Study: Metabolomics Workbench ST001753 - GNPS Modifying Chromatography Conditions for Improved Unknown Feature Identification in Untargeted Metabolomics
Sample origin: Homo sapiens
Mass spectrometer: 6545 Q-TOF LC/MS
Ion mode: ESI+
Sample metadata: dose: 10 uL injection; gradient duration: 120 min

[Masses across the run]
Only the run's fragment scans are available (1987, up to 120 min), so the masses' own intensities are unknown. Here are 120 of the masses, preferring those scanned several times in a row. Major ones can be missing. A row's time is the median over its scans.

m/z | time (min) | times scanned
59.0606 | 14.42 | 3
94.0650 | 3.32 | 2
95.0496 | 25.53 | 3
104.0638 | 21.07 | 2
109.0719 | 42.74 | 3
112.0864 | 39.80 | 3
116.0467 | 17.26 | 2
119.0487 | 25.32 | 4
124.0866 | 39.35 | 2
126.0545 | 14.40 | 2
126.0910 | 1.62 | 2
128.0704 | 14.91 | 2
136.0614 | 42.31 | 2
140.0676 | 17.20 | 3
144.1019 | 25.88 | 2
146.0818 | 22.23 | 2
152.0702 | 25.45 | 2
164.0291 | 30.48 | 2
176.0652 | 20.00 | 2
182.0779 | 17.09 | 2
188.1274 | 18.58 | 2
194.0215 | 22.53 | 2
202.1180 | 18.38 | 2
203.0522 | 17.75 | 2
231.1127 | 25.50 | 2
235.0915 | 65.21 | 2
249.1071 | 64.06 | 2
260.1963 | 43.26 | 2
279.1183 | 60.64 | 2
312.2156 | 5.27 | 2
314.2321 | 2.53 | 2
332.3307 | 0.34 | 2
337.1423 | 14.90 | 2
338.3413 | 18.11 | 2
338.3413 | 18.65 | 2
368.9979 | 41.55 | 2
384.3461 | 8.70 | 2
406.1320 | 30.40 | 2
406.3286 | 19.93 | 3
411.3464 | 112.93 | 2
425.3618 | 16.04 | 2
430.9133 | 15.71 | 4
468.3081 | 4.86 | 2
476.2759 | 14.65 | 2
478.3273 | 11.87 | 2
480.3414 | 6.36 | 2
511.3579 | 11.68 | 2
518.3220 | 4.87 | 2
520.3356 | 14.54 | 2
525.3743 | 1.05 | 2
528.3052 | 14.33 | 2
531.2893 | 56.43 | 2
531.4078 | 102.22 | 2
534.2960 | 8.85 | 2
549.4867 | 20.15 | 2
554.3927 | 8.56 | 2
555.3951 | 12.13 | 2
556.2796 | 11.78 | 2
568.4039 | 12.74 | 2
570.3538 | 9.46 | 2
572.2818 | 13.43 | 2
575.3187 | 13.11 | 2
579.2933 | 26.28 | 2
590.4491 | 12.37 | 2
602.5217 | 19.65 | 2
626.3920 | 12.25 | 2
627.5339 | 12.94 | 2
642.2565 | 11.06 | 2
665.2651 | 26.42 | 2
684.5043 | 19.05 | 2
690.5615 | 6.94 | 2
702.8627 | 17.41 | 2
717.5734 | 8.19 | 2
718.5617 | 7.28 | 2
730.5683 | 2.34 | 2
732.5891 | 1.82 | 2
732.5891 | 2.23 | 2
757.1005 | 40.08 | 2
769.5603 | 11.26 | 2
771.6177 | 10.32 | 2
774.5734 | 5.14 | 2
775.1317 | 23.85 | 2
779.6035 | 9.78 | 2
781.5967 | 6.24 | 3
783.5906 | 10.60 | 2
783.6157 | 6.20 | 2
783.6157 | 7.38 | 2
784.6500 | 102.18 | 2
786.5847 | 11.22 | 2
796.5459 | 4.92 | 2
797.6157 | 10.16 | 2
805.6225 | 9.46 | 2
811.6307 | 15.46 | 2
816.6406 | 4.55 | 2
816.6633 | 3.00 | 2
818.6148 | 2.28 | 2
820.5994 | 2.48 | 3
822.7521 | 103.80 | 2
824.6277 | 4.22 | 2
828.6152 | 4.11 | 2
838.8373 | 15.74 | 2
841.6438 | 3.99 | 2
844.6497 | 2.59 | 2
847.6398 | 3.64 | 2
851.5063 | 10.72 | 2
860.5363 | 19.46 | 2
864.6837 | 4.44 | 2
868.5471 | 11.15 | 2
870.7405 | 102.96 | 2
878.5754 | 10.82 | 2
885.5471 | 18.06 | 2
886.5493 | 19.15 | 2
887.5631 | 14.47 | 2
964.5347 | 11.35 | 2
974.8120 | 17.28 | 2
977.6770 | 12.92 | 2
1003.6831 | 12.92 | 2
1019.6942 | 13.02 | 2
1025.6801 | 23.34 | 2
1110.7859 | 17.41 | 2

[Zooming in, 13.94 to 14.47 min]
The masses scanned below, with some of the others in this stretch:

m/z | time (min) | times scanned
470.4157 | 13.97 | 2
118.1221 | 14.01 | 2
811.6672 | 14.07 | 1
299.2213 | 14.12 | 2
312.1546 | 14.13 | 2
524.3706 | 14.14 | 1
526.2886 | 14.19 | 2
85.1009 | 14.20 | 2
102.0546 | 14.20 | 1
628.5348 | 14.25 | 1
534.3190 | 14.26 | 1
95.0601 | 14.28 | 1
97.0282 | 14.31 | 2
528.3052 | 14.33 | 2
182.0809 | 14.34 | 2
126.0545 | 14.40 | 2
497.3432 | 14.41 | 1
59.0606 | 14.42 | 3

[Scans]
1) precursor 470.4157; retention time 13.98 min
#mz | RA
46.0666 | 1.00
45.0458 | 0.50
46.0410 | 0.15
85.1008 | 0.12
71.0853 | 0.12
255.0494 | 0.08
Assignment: Fragments with one fitting formula: 85.1008 C6H13+, 71.0853 C5H11+. No confident formula. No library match.

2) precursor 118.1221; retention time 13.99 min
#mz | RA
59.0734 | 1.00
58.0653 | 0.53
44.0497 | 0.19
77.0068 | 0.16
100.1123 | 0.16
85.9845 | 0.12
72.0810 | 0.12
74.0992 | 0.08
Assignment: Likely N,N-Diethylethanolamine, CCN(CC)CCO (C6H15NO, [M+H]+). (p = 0.78).
Peak assignments:
100.1123 = C6H14N+ (loss of H2O)
72.0810 = C4H10N+ (loss of C2H6O)
58.0653 = C3H8N+ (loss of C3H8O)
44.0497 = C2H6N+ (loss of C4H10O)
Candidates for C6H15NO [M+H]+, with the chance of each:
N,N-Diethylethanolamine, CCN(CC)CCO 78%
something else 22%

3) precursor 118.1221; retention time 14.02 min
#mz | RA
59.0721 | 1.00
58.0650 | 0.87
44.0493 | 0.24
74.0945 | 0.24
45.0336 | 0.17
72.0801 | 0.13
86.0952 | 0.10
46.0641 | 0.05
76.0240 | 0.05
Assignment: Likely N,N-Diethylethanolamine, CCN(CC)CCO (C6H15NO, [M+H]+). (p = 0.79).
Peak assignments:
72.0801 = C4H10N+ (loss of C2H6O)
58.0650 = C3H8N+ (loss of C3H8O)
46.0641 = C2H8N+ (loss of C4H8O)
45.0336 = C2H5O+ (loss of C4H11N)
44.0493 = C2H6N+ (loss of C4H10O)
Candidates for C6H15NO [M+H]+, with the chance of each:
N,N-Diethylethanolamine, CCN(CC)CCO 79%
something else 21%

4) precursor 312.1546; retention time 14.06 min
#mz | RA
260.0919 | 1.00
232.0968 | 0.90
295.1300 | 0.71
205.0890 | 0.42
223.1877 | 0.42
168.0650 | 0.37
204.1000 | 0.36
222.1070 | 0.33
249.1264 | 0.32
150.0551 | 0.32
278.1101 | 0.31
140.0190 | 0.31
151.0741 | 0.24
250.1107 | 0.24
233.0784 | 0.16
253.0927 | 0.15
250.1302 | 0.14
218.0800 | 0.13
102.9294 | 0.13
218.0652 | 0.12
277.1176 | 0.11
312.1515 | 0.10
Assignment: Tentative composition C14H22N3O5+. (p = 0.80).
Peak assignments:
295.1300 = C14H19N2O5+ (loss of NH3)
277.1176 = C14H17N2O4+ (loss of H2O + NH3)
253.0927 = C12H15NO5+•
233.0784 = C11H11N3O3+•
232.0968 = C13H14NO3+
222.1070 = C7H16N3O5+ (loss of C7H6)
218.0800 = C12H12NO3+
168.0650 = C8H10NO3+
151.0741 = C7H9N3O+•
150.0551 = C8H8NO2+

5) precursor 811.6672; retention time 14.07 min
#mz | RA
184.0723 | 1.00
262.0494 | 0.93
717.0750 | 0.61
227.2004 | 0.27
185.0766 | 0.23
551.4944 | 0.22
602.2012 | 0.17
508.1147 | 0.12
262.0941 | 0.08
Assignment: Fragments are those of a sphingomyelin. Mass fits SM 42:3;O2, C47H91N2O6P, as [M+H]+.
Peak assignments:
227.2004 = C14H27O2+
184.0723 = C5H15NO4P+

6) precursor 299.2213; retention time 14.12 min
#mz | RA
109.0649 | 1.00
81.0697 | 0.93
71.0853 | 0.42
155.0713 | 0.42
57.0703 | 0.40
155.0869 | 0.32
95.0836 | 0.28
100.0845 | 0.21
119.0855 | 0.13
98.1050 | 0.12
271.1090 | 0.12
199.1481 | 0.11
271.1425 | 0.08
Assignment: Likely formula C17H30O4 ([M+H]+, ion C17H31O4+). (p = 0.79).
Peak assignments:
199.1481 = C15H19+
155.0713 = C8H11O3+
119.0855 = C9H11+
109.0649 = C7H9O+
81.0697 = C6H9+
71.0853 = C5H11+
57.0703 = C4H9+
Candidates for C17H30O4 [M+H]+, with the chance of each:
Mono-isononyl-cyclohexane-1,2-dicarboxylate, CCCCC(C)CCCOC(=O)C1CCCCC1C(=O)O 12%
CC(C)CCCC(C)COC(=O)C1CCCCC1C(=O)O 6%
CCC(CCCC(C)C)OC(=O)C1CCCCC1C(=O)O 3%
something else 79%

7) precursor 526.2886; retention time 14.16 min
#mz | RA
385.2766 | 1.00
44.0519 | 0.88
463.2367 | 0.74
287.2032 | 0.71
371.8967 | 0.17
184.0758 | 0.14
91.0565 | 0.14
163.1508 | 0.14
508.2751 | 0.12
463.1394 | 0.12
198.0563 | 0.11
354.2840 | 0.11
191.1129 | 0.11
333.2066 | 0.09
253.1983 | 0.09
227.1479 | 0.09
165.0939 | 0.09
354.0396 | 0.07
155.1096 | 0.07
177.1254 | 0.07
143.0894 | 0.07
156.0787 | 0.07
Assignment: Level 4: C27H45NO7P+.
Peak assignments:
333.2066 = C20H29O4+
198.0563 = C12H8NO2+
184.0758 = C12H10NO+
156.0787 = C4H15NO3P+

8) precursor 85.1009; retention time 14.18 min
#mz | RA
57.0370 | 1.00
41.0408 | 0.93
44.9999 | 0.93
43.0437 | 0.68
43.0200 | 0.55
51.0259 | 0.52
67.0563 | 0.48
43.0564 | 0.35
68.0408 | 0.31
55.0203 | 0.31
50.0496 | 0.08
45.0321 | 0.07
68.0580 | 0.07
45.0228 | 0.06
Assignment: Ion formula C6H13+; adduct and structure open. Some main peaks are unassigned, so the spectrum may be mixed.

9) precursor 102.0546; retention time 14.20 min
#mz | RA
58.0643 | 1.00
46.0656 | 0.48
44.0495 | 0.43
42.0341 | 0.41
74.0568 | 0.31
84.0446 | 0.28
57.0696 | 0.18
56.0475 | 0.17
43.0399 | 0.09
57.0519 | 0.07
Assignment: Likely formula C4H7NO2 ([M+H]+, ion C4H8NO2+). (p = 0.90).
Peak assignments:
84.0446 = C4H6NO+ (loss of H2O)
58.0643 = C3H8N+ (loss of CO2)
46.0656 = C2H8N+ (loss of C2O2)
44.0495 = C2H6N+ (loss of C2H2O2)
42.0341 = C2H4N+ (loss of C2H4O2)
Candidates for C4H7NO2 [M+H]+, with the chance of each:
3-(dimethylamino)oxiran-2-one, CN(C)C1OC1=O 10%
1-methylaziridine-2-carboxylic acid, CN1CC1C(=O)O 7%
something else 83%

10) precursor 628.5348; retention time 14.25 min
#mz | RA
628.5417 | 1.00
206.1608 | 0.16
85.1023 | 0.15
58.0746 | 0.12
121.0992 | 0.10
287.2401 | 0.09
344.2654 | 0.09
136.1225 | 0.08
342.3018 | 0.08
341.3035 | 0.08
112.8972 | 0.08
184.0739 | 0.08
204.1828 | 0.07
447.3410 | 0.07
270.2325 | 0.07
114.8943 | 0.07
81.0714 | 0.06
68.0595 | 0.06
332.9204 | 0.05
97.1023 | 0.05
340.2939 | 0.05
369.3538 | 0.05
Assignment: No confident formula. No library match.

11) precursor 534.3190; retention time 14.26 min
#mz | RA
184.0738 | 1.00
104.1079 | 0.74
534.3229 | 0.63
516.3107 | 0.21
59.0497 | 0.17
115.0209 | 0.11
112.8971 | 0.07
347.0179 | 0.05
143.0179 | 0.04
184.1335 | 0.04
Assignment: Probably PC 18:2, C26H48NO8P, as [M+H]+. (p = 0.85).
Peak assignments:
534.3229 = precursor
516.3107 = C26H47NO7P+ (loss of H2O)
184.1335 = C10H18NO2+
184.0738 = C5H15NO4P+
104.1079 = C5H14NO+
59.0497 = C3H7O+

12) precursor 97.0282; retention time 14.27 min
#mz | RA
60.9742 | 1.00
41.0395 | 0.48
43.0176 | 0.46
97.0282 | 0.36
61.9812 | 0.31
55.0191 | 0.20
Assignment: Likely formula C5H4O2 ([M+H]+, ion C5H5O2+).

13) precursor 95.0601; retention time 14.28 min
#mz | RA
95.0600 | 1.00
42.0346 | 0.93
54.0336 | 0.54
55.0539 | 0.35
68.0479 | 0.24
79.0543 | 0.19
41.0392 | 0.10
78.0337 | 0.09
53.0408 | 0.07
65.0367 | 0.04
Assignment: Ion formula C5H7N2+; adduct and structure open. (p = 1.00).
Peak assignments:
95.0600 = precursor
78.0337 = C5H4N+ (loss of NH3)
55.0539 = C4H7+ (loss of CN2)
54.0336 = C3H4N+ (loss of C2H3N)
42.0346 = C2H4N+ (loss of C3H3N)
41.0392 = C3H5+ (loss of C2H2N2)

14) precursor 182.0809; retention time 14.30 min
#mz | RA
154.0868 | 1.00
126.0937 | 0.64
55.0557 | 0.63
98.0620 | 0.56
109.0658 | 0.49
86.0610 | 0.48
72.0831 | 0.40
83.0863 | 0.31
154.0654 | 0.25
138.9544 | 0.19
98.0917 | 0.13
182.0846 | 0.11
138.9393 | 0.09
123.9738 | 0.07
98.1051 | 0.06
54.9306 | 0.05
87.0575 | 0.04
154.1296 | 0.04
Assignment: Likely formula C9H11NO3 ([M+H]+, ion C9H12NO3+).

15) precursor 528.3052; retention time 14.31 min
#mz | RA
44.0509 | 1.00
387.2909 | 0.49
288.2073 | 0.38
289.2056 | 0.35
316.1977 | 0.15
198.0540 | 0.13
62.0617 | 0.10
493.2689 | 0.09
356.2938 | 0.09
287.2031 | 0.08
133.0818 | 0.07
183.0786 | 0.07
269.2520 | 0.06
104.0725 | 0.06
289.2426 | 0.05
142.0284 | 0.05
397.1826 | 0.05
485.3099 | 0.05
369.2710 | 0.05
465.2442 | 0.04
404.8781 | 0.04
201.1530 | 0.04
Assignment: Level 3: LPE 22:5 | C27H46NO7P | [M+H]+.
Peak assignments:
493.2689 = C27H42O6P+ (loss of H2O + NH3)
387.2909 = C25H39O3+
356.2938 = C24H38NO+
198.0540 = C12H8NO2+
183.0786 = C6H16O4P+

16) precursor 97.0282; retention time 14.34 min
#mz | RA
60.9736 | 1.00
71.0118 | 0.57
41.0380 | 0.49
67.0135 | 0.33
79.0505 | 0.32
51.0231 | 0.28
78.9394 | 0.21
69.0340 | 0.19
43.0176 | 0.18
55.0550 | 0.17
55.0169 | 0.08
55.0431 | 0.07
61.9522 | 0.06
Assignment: Likely formula C5H4O2 ([M+H]+, ion C5H5O2+).

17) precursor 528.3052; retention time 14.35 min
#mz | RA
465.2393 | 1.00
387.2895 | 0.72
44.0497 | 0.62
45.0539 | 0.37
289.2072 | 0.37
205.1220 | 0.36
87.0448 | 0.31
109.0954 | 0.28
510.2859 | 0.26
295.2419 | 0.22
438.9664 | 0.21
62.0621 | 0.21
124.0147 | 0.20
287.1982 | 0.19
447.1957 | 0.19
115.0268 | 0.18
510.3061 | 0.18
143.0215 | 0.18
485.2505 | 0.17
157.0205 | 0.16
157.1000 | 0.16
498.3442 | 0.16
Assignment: Precursor ion composition C27H47NO7P+; no structure assigned.
Peak assignments:
485.2505 = C24H40NO7P+•
465.2393 = C25H38O6P+
387.2895 = C25H39O3+
295.2419 = C22H31+
205.1220 = C13H17O2+
143.0215 = C5H5NO4+•
124.0147 = C2H7NO3P+
87.0448 = C4H7O2+
44.0497 = C2H6N+

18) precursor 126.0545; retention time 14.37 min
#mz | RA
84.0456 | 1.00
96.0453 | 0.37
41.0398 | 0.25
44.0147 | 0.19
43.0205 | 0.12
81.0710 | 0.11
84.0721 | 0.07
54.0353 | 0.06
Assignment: Ion formula C6H8NO2+; adduct and structure open. A better scan would help confirm this.

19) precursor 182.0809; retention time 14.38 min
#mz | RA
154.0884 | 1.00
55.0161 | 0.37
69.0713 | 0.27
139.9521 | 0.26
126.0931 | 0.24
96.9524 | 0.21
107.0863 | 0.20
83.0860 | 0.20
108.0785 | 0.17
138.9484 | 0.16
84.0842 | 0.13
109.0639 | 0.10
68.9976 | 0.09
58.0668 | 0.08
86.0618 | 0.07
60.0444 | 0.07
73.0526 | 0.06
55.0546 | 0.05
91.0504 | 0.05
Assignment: Tentative composition C9H12NO3+.

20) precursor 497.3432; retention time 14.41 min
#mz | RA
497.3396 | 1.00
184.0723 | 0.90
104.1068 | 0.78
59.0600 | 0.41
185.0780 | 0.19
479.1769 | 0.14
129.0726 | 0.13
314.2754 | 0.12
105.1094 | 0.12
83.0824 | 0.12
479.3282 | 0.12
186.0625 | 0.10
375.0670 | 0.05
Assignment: Tentative composition C24H51NO7P+. What was isolated is the M+1 isotope of that ion. (p = 0.81)

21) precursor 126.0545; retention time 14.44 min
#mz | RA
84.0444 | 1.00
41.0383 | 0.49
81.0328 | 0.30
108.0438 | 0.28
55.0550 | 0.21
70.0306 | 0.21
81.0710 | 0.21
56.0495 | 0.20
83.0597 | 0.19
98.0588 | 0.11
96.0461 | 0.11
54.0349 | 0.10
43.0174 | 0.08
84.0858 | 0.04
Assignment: Likely formula C6H7NO2 ([M+H]+, ion C6H8NO2+). (p = 0.95).
Peak assignments:
108.0438 = C6H6NO+ (loss of H2O)
84.0444 = C4H6NO+ (loss of C2H2O)
81.0328 = C5H5O+ (loss of CH3NO)
56.0495 = C3H6N+ (loss of C3H2O2)
55.0550 = C4H7+ (loss of C2HNO2)
54.0349 = C3H4N+ (loss of C3H4O2)
43.0174 = C2H3O+ (loss of C4H5NO)
41.0383 = C3H5+ (loss of C3H3NO2)
Candidates for C6H7NO2 [M+H]+, with the chance of each:
N-Ethylmaleimide, CCN1C(=O)C=CC1=O 36%
4-hydroxy-1,3-dihydroazepin-2-one, O=C1CC(O)=CC=CN1 4%
2-hydroxy-1-azabicyclo[3.2.0]hept-2-en-7-one, O=C1CC2CC=C(O)N12 3%
something else 57%

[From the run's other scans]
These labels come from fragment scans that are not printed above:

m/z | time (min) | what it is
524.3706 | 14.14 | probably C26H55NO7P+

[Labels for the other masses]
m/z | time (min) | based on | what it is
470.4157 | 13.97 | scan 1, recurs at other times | not assigned (perhaps background, or a peak's tail)
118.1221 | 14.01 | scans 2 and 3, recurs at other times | likely N,N-Diethylethanolamine, C6H15NO [M+H]+, usually a lab contaminant (perhaps background, or a peak's tail)
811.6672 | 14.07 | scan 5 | SM 42:3;O2, C47H91N2O6P [M+H]+
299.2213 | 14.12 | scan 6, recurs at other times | probably C17H30O4 [M+H]+ (perhaps background, or a peak's tail)
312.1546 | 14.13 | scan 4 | tentatively C14H22N3O5+
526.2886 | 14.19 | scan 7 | C27H45NO7P+
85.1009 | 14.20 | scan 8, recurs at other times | probably C6H13+ (the spectrum may be mixed) (perhaps background, or a peak's tail)
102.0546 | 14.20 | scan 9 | probably C4H7NO2 [M+H]+
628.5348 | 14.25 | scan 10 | not assigned
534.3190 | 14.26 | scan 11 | likely PC 18:2, C26H48NO8P [M+H]+
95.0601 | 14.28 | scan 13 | C5H7N2+
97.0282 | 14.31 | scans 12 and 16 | probably C5H4O2 [M+H]+
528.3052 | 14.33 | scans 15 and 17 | LPE 22:5, C27H46NO7P [M+H]+
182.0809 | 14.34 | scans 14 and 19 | probably C9H11NO3 [M+H]+
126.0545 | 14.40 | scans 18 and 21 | probably C6H7NO2 [M+H]+
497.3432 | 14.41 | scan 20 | perhaps an isotope peak of C24H51NO7P+
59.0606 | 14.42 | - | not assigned